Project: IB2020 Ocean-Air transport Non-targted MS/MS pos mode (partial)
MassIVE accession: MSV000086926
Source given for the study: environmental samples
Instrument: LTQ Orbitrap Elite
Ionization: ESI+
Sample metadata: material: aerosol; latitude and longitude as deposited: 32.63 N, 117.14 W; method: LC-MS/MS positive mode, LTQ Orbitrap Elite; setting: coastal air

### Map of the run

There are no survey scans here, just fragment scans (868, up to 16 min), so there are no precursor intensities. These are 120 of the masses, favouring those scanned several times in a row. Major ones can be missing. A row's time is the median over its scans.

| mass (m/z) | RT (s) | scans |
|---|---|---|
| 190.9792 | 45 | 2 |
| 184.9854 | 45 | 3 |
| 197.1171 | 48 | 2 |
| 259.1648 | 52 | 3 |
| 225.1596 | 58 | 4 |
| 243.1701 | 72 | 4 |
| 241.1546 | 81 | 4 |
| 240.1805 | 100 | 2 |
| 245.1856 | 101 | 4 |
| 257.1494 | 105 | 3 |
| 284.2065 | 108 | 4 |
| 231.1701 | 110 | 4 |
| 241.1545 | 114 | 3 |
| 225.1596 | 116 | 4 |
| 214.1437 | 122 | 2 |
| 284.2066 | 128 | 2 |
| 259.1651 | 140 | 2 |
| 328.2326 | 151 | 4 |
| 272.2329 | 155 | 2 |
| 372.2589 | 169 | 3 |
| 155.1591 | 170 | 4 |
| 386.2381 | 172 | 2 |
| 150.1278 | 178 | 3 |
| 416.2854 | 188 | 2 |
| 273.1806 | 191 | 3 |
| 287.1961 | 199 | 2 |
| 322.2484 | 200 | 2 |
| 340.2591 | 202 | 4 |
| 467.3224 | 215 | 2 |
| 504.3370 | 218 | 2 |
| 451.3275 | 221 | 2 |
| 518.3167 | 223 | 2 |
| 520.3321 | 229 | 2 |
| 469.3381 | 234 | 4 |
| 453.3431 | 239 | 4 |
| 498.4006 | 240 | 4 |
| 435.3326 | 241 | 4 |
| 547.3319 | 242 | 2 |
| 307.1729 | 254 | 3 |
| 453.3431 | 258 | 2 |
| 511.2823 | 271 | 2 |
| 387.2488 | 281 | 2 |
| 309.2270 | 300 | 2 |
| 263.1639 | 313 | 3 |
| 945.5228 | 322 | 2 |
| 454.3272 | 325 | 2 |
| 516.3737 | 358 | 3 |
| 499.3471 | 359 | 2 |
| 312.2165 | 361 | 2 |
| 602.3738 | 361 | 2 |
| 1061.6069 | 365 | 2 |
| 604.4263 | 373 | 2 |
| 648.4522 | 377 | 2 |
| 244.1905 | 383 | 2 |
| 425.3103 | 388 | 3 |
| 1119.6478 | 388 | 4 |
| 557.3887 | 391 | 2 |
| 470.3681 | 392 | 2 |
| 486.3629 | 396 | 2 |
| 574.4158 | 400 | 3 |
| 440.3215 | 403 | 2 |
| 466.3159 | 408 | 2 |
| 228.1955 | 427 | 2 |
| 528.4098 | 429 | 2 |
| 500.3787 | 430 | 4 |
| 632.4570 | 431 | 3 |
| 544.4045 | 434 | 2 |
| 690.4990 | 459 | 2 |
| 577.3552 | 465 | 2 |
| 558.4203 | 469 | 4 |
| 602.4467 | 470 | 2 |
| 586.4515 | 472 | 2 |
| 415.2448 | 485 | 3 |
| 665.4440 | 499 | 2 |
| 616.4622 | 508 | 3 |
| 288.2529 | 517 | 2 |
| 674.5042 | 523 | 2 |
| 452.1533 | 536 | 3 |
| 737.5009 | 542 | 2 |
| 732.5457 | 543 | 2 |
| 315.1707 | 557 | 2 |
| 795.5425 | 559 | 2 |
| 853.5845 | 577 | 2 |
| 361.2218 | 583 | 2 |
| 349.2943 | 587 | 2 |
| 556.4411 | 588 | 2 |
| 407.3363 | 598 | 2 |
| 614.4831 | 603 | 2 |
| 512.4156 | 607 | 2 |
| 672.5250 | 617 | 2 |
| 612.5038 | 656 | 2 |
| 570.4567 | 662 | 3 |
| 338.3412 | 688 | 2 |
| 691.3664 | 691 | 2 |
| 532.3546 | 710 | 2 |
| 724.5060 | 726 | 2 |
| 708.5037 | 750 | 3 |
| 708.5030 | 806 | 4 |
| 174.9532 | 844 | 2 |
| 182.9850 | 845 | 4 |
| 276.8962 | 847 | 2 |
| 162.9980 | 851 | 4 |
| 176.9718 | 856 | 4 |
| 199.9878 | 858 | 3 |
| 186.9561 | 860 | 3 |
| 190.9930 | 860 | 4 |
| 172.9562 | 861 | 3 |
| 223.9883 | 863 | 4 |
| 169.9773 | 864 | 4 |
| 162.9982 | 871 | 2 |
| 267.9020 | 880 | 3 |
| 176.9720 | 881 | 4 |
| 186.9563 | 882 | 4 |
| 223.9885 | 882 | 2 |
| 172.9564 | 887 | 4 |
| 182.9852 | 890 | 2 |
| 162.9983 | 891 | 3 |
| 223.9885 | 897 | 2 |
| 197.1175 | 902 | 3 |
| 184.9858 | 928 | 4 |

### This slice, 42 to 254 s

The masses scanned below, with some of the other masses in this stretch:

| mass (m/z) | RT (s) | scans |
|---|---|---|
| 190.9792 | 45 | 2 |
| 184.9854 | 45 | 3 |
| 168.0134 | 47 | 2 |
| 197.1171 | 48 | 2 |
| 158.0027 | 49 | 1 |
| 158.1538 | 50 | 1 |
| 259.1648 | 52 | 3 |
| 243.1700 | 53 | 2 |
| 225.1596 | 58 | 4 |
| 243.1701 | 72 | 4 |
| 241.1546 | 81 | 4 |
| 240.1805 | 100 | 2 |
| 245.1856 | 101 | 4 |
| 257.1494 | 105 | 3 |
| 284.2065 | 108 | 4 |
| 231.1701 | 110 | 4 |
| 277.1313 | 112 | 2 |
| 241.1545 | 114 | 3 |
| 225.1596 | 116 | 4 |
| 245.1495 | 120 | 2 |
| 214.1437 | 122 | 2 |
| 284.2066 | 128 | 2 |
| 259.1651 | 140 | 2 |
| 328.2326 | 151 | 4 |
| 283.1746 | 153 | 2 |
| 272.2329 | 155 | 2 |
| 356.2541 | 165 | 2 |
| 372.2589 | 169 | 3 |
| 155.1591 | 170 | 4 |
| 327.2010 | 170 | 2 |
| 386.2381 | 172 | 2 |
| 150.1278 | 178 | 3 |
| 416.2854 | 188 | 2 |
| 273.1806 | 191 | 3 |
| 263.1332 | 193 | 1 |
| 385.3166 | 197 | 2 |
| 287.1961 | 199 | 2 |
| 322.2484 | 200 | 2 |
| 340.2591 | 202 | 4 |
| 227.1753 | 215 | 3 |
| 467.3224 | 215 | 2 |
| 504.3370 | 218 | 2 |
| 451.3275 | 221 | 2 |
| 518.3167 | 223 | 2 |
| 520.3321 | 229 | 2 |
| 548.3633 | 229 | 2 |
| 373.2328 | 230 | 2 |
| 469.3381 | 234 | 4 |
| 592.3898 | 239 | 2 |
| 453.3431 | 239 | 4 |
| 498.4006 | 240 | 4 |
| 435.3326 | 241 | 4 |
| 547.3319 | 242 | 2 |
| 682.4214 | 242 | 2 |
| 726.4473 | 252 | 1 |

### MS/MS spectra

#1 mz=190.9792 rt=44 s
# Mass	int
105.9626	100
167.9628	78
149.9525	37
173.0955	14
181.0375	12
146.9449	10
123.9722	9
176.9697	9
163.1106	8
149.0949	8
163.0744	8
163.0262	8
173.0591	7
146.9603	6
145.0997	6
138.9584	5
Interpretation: Likely inorganic or metal-containing ion.

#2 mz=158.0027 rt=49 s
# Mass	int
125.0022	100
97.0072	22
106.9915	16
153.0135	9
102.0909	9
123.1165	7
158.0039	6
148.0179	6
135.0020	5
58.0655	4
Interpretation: No confident formula. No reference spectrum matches.

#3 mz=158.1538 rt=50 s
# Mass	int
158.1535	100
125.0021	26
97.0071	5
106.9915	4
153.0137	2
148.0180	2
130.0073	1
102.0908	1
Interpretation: Tentative composition C9H20NO+.

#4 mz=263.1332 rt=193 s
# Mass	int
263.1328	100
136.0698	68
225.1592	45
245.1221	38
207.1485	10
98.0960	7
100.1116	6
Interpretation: Neutral losses: H2O to 245.1221. Fragments with one fitting formula: 98.0960 C6H12N+. No confident formula. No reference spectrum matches.

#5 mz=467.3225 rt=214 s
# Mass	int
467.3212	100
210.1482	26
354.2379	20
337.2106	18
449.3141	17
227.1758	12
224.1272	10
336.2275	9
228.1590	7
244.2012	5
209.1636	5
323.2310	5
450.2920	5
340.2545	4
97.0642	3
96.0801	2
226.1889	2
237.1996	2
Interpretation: Ion C24H43N4O5+, likely [M+H]+ of C24H42N4O5; structure open.
Fragment ions:
- m/z 467.3212 precursor
- m/z 354.2379 C18H32N3O4+
- m/z 337.2106 C18H29N2O4+
- m/z 336.2275 C18H30N3O3+
- m/z 244.2012 C12H26N3O2+
- m/z 228.1590 C12H22NO3+
- m/z 227.1758 C12H23N2O2+
- m/z 224.1272 C12H18NO3+
- m/z 210.1482 C12H20NO2+
- m/z 209.1636 C12H21N2O+
- m/z 97.0642 C6H9O+
- m/z 96.0801 C6H10N+

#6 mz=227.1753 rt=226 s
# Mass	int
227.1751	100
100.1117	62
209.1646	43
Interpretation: Ion C12H23N2O2+, likely [M+H]+ of C12H22N2O2; structure open.
Chance of each structure for C12H22N2O2 [M+H]+:
- 1,8-diazacyclotetradecane-2,7-dione, O=C1CCCCC(=O)NCCCCCCN1: 0.38
- not listed: 0.62
Fragment ions:
- m/z 227.1751 precursor
- m/z 209.1646 C12H21N2O+ (loss of H2O)
- m/z 100.1117 C6H14N+

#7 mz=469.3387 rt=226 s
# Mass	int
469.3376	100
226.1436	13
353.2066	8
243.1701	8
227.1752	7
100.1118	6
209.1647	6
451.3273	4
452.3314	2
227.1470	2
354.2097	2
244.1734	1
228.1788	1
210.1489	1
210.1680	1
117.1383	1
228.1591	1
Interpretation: Ion C24H45N4O5+, likely [M+H]+ of C24H44N4O5; structure open.
Chance of each structure for C24H44N4O5 [M+H]+:
- O=C1CCCCC(=O)NCCCCCCNC(=O)CC(O)CCC(=O)NCCCCCCN1 (in silico): 0.09
- O=C1CCCCC(=O)NCCCCCCNC(=O)C(O)CCCC(=O)NCCCCCCN1 (in silico): 0.03
- O=C1CCCCC(=O)NCCCCC(O)CNC(=O)CCCCC(=O)NCCCCCCN1 (in silico): 0.03
- not listed: 0.85
Fragment ions:
- m/z 469.3376 precursor
- m/z 451.3273 C24H43N4O4+ (loss of H2O)
- m/z 353.2066 C18H29N2O5+
- m/z 243.1701 C12H23N2O3+
- m/z 228.1591 C12H22NO3+
- m/z 227.1752 C12H23N2O2+
- m/z 226.1436 C12H20NO3+
- m/z 210.1489 C12H20NO2+
- m/z 209.1647 C12H21N2O+
- m/z 117.1383 C6H17N2+
- m/z 100.1118 C6H14N+

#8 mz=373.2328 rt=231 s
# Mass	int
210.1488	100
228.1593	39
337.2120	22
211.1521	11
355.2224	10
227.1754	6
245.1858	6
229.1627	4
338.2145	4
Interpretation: [M+H]+ of C18H32N2O6, probably O=C(O)CCCCC(=O)NCCCCCCNC(=O)CCCCC(=O)O.
Chance of each structure for C18H32N2O6 [M+H]+:
- O=C(O)CCCCC(=O)NCCCCCCNC(=O)CCCCC(=O)O: 0.73
- not listed: 0.27
Fragment ions:
- m/z 355.2224 C18H31N2O5+ (loss of H2O)
- m/z 337.2120 C18H29N2O4+ (loss of 2 H2O)
- m/z 245.1858 C12H25N2O3+
- m/z 228.1593 C12H22NO3+
- m/z 227.1754 C12H23N2O2+
- m/z 210.1488 C12H20NO2+

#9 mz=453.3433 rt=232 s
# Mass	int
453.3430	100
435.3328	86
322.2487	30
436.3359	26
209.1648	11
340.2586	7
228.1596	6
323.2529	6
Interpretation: Tentatively O=C1CCCCCNC(=O)CCCCCNC(=O)CCCCCNC(=O)CCCCCN1 (C24H44N4O4, [M+H]+). Class: Lactams.
Chance of each structure for C24H44N4O4 [M+H]+:
- O=C1CCCCCNC(=O)CCCCCNC(=O)CCCCCNC(=O)CCCCCN1: 0.65
- not listed: 0.35
Fragment ions:
- m/z 453.3430 precursor
- m/z 435.3328 C24H43N4O3+ (loss of H2O)
- m/z 340.2586 C18H34N3O3+
- m/z 322.2487 C18H32N3O2+
- m/z 228.1596 C12H22NO3+
- m/z 209.1648 C12H21N2O+

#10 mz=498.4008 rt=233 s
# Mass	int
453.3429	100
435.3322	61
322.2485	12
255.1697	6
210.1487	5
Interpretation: Neutral losses: C2H7N to 453.3429. No confident formula. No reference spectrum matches.

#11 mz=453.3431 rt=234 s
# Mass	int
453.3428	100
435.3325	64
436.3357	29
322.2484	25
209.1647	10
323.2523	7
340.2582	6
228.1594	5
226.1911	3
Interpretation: Tentatively O=C1CCCCCNC(=O)CCCCCNC(=O)CCCCCNC(=O)CCCCCN1 (C24H44N4O4, [M+H]+). Class: Lactams.
Chance of each structure for C24H44N4O4 [M+H]+:
- O=C1CCCCCNC(=O)CCCCCNC(=O)CCCCCNC(=O)CCCCCN1: 0.65
- not listed: 0.35
Fragment ions:
- m/z 453.3428 precursor
- m/z 435.3325 C24H43N4O3+ (loss of H2O)
- m/z 340.2582 C18H34N3O3+
- m/z 322.2484 C18H32N3O2+
- m/z 228.1594 C12H22NO3+
- m/z 226.1911 C12H24N3O+
- m/z 209.1647 C12H21N2O+

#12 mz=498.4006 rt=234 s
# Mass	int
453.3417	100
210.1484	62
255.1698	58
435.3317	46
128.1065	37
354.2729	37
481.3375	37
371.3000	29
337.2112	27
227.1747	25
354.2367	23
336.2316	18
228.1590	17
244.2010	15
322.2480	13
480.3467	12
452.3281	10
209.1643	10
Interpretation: Neutral losses: C2H7N to 453.3417. Fragments with one fitting formula: 128.1065 C7H14NO+. No confident formula. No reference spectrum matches.

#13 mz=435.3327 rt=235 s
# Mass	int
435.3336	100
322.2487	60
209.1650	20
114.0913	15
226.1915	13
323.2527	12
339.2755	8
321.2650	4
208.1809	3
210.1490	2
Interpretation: Comes out with scan 9, and together they fit one molecule, C24H44N4O4, as [M+H]+ there and [M+H-H2O]+ here. That would make the ion C24H43N4O3+.
Fragment ions:
- m/z 435.3336 precursor
- m/z 322.2487 C18H32N3O2+
- m/z 226.1915 C12H24N3O+
- m/z 210.1490 C12H20NO2+
- m/z 209.1650 C12H21N2O+
- m/z 208.1809 C12H22N3+
- m/z 114.0913 C6H12NO+

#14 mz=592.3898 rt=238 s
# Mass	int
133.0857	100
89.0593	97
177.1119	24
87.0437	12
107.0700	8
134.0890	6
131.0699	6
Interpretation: Ion C26H58NO13+, likely [M+NH4]+ of C26H54O13; structure open. Class: Organooxygen compounds.
Chance of each structure for C26H54O13 [M+NH4]+:
- CCOCCOCCOCCOCCOCCOCCOCCOCCOCCOCCOCCOCCO: 0.43
- OCCOCCOCCOCCOCCOCCCCOCCOCCOCCOCCOCCOCCO: 0.05
- not listed: 0.52
Fragment ions:
- m/z 177.1119 C8H17O4+
- m/z 133.0857 C6H13O3+
- m/z 131.0699 C6H11O3+
- m/z 107.0700 C4H11O3+
- m/z 89.0593 C4H9O2+
- m/z 87.0437 C4H7O2+

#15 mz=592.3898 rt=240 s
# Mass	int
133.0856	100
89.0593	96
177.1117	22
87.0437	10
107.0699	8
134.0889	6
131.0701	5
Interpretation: Ion C26H58NO13+, likely [M+NH4]+ of C26H54O13; structure open. Class: Organooxygen compounds.
Chance of each structure for C26H54O13 [M+NH4]+:
- CCOCCOCCOCCOCCOCCOCCOCCOCCOCCOCCOCCOCCO: 0.43
- OCCOCCOCCOCCOCCOCCCCOCCOCCOCCOCCOCCOCCO: 0.05
- not listed: 0.52
Fragment ions:
- m/z 177.1117 C8H17O4+
- m/z 133.0856 C6H13O3+
- m/z 131.0701 C6H11O3+
- m/z 107.0699 C4H11O3+
- m/z 89.0593 C4H9O2+
- m/z 87.0437 C4H7O2+

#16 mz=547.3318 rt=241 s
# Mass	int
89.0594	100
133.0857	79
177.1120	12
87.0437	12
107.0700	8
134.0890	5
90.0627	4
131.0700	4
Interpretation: [M+H]+ of C24H50O13, probably dodecaethylene glycol, OCCOCCOCCOCCOCCOCCOCCOCCOCCOCCOCCOCCO. Class: Organooxygen compounds.
Chance of each structure for C24H50O13 [M+H]+:
- dodecaethylene glycol, OCCOCCOCCOCCOCCOCCOCCOCCOCCOCCOCCOCCO: 0.84
- not listed: 0.16
Fragment ions:
- m/z 177.1120 C8H17O4+
- m/z 133.0857 C6H13O3+
- m/z 131.0700 C6H11O3+
- m/z 107.0700 C4H11O3+
- m/z 89.0594 C4H9O2+
- m/z 87.0437 C4H7O2+

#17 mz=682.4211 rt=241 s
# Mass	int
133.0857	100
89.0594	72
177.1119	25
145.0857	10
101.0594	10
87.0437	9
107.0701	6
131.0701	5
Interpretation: Ion C29H64NO16+, likely [M+NH4]+ of C29H60O16; structure open.
Chance of each structure for C29H60O16 [M+NH4]+:
- OCCOCCOCCOCCOCCOCCOCCOCC(O)COCCOCCOCCOCCOCCOCCO (in silico): 0.09
- COC(O)COCCOCCOCCOCCOCCOCCOCCOCCOCCOCCOCCOCCOCCO: 0.05
- OCCOCCOCCOCCOCCOCCOCC(O)CC(O)COCCOCCOCCOCCOCCOCCO (in silico): 0.03
- not listed: 0.83
Fragment ions:
- m/z 177.1119 C8H17O4+
- m/z 145.0857 C7H13O3+
- m/z 133.0857 C6H13O3+
- m/z 131.0701 C6H11O3+
- m/z 107.0701 C4H11O3+
- m/z 101.0594 C5H9O2+
- m/z 89.0594 C4H9O2+
- m/z 87.0437 C4H7O2+

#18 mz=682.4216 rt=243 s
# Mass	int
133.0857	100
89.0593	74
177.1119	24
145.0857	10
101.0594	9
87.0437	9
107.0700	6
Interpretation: Ion C29H64NO16+, likely [M+NH4]+ of C29H60O16; structure open.
Chance of each structure for C29H60O16 [M+NH4]+:
- OCCOCCOCCOCCOCCOCCOCCOCC(O)COCCOCCOCCOCCOCCOCCO (in silico): 0.09
- COC(O)COCCOCCOCCOCCOCCOCCOCCOCCOCCOCCOCCOCCOCCO: 0.05
- OCCOCCOCCOCCOCCOCCOCC(O)CC(O)COCCOCCOCCOCCOCCOCCO (in silico): 0.03
- not listed: 0.83
Fragment ions:
- m/z 177.1119 C8H17O4+
- m/z 145.0857 C7H13O3+
- m/z 133.0857 C6H13O3+
- m/z 107.0700 C4H11O3+
- m/z 101.0594 C5H9O2+
- m/z 89.0593 C4H9O2+
- m/z 87.0437 C4H7O2+

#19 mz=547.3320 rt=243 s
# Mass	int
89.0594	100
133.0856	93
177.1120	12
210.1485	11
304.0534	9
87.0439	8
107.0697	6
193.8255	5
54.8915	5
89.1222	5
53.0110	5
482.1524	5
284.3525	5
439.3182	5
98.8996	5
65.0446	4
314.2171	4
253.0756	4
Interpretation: [M+H]+ of C24H50O13, probably dodecaethylene glycol, OCCOCCOCCOCCOCCOCCOCCOCCOCCOCCOCCOCCO. This scan alone may not settle the call.
Chance of each structure for C24H50O13 [M+H]+:
- dodecaethylene glycol, OCCOCCOCCOCCOCCOCCOCCOCCOCCOCCOCCOCCO: 0.77
- OCCOCCOCCOCCOCCOCCCCOCCOCCOCCOCCOCCOO: 0.04
- not listed: 0.19
Fragment ions:
- m/z 177.1120 C8H17O4+
- m/z 133.0856 C6H13O3+
- m/z 107.0697 C4H11O3+
- m/z 89.0594 C4H9O2+
- m/z 87.0439 C4H7O2+

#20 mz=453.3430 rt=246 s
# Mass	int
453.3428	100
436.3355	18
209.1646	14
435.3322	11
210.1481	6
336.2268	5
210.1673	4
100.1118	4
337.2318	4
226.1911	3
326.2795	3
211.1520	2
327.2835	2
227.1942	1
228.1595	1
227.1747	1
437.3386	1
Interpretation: Composition C24H45N4O4+; not identified further. Class: Lactams.
Fragment ions:
- m/z 453.3428 precursor
- m/z 435.3322 C24H43N4O3+ (loss of H2O)
- m/z 336.2268 C18H30N3O3+
- m/z 326.2795 C18H36N3O2+
- m/z 228.1595 C12H22NO3+
- m/z 227.1747 C12H23N2O2+
- m/z 226.1911 C12H24N3O+
- m/z 210.1481 C12H20NO2+
- m/z 209.1646 C12H21N2O+
- m/z 100.1118 C6H14N+

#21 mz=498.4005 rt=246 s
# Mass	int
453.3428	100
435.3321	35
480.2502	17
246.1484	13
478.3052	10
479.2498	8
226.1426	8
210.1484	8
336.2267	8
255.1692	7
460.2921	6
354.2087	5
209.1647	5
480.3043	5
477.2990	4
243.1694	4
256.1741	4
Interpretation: Neutral losses: C2H7N to 453.3428. No confident formula. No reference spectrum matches.

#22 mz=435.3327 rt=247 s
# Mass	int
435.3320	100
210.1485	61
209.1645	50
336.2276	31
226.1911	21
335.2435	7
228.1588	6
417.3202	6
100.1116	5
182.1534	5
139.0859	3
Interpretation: This mass peaks at the same time as that of scan 9, and the two masses fit one molecule, C24H44N4O4, as [M+H]+ there and [M+H-H2O]+ here. So this ion is probably C24H43N4O3+.
Fragment ions:
- m/z 435.3320 precursor
- m/z 417.3202 C24H41N4O2+ (loss of H2O)
- m/z 336.2276 C18H30N3O3+ (loss of C6H13N)
- m/z 335.2435 C18H31N4O2+
- m/z 228.1588 C12H22NO3+
- m/z 226.1911 C12H24N3O+
- m/z 210.1485 C12H20NO2+
- m/z 209.1645 C12H21N2O+
- m/z 182.1534 C11H20NO+
- m/z 139.0859 C7H11N2O+
- m/z 100.1116 C6H14N+

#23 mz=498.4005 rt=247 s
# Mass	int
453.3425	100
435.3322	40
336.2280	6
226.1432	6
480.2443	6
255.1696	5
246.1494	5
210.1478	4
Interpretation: Tentative composition C25H56NO8+. This spectrum alone may not be enough to confirm it.

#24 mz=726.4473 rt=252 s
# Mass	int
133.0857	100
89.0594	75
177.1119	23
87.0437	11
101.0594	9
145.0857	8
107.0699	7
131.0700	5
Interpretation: Ion C31H68NO17+, likely [M+NH4]+ of C31H64O17; structure open. Class: Glycerolipids.
Chance of each structure for C31H64O17 [M+NH4]+:
- OCCOCCOCCOCCOCCOCCOCCOCC(O)COCCOCCOCCOCCOCCOCCOCCO (in silico): 0.07
- OCCOCCOCCOCCOCCOCCOCCOCCOCC(O)COCCOCCOCCOCCOCCOCCO (in silico): 0.03
- not listed: 0.90
Fragment ions:
- m/z 177.1119 C8H17O4+
- m/z 145.0857 C7H13O3+
- m/z 133.0857 C6H13O3+
- m/z 131.0700 C6H11O3+
- m/z 107.0699 C4H11O3+
- m/z 101.0594 C5H9O2+
- m/z 89.0594 C4H9O2+
- m/z 87.0437 C4H7O2+

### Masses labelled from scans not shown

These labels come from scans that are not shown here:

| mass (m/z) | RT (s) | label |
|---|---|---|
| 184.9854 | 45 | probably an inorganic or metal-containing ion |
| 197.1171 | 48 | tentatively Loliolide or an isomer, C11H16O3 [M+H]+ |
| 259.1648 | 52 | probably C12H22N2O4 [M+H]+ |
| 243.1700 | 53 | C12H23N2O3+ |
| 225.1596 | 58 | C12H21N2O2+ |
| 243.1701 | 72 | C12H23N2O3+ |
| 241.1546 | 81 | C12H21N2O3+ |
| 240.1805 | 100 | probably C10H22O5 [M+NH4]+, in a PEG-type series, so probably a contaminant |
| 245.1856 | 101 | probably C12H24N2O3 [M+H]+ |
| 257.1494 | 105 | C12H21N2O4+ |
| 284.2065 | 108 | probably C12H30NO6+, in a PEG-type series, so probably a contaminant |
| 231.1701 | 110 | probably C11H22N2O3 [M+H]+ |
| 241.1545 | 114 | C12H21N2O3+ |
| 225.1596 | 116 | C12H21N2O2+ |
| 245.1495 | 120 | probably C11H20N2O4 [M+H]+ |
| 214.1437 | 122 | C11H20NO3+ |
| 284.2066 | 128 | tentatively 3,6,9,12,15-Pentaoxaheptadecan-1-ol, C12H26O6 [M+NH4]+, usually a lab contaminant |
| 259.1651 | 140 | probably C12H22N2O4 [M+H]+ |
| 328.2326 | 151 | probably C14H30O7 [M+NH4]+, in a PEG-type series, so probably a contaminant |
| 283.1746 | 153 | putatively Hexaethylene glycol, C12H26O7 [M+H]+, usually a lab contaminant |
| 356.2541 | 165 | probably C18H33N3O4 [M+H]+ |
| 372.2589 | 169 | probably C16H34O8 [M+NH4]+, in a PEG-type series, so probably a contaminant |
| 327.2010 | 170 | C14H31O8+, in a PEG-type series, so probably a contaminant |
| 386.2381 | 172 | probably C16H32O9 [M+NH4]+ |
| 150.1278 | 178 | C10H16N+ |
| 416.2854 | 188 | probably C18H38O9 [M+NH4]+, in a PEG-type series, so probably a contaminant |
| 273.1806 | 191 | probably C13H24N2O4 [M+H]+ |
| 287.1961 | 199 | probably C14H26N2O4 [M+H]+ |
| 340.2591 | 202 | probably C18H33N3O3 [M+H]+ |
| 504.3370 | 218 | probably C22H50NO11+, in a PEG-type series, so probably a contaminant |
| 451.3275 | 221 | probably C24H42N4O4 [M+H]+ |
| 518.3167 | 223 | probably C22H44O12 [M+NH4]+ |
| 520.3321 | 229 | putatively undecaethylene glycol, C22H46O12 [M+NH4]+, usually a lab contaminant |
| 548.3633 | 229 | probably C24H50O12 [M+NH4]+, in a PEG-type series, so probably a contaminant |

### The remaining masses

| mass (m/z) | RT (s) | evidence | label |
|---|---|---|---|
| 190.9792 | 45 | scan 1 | probably an inorganic or metal-containing ion |
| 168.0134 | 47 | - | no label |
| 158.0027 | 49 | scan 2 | no label |
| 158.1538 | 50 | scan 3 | tentatively C9H20NO+ |
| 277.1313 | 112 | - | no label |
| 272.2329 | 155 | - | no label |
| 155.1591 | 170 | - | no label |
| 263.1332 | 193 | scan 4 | no label |
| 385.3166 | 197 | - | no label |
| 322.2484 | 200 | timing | probably [M+H-H2O]+ of the molecule that gives 340.2591 (C18H33N3O3) |
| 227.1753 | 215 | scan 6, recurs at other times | probably C12H22N2O2 [M+H]+ (perhaps background, or a peak's tail) |
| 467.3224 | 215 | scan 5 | probably C24H42N4O5 [M+H]+ |
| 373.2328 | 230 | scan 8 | likely O=C(O)CCCCC(=O)NCCCCCCNC(=O)CCCCC(=O)O, C18H32N2O6 [M+H]+, usually a lab contaminant |
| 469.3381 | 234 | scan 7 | probably C24H44N4O5 [M+H]+ |
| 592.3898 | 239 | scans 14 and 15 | probably C26H54O13 [M+NH4]+, in a PEG-type series, so probably a contaminant |
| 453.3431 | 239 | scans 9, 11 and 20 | tentatively O=C1CCCCCNC(=O)CCCCCNC(=O)CCCCCNC(=O)CCCCCN1, C24H44N4O4 [M+H]+, usually a lab contaminant |
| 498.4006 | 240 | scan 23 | tentatively C25H56NO8+ |
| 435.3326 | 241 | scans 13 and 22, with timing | probably [M+H-H2O]+ of the molecule that gives 453.3431 (tentatively O=C1CCCCCNC(=O)CCCCCNC(=O)CCCCCNC(=O)CCCCCN1), usually a lab contaminant |
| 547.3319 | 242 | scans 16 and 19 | likely dodecaethylene glycol, C24H50O13 [M+H]+, usually a lab contaminant |
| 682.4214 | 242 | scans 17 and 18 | probably C29H60O16 [M+NH4]+ |
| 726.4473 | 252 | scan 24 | probably C31H64O17 [M+NH4]+ |

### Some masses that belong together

- At 202 s, 2 masses probably come from one molecule, C18H33N3O3: 340.2591 [M+H]+ and 322.2484 [M+H-H2O]+.
- At 239 s, 2 masses probably come from one molecule, tentatively O=C1CCCCCNC(=O)CCCCCNC(=O)CCCCCNC(=O)CCCCCN1 (C24H44N4O4), usually a lab contaminant: 453.3431 [M+H]+ and 435.3326 [M+H-H2O]+.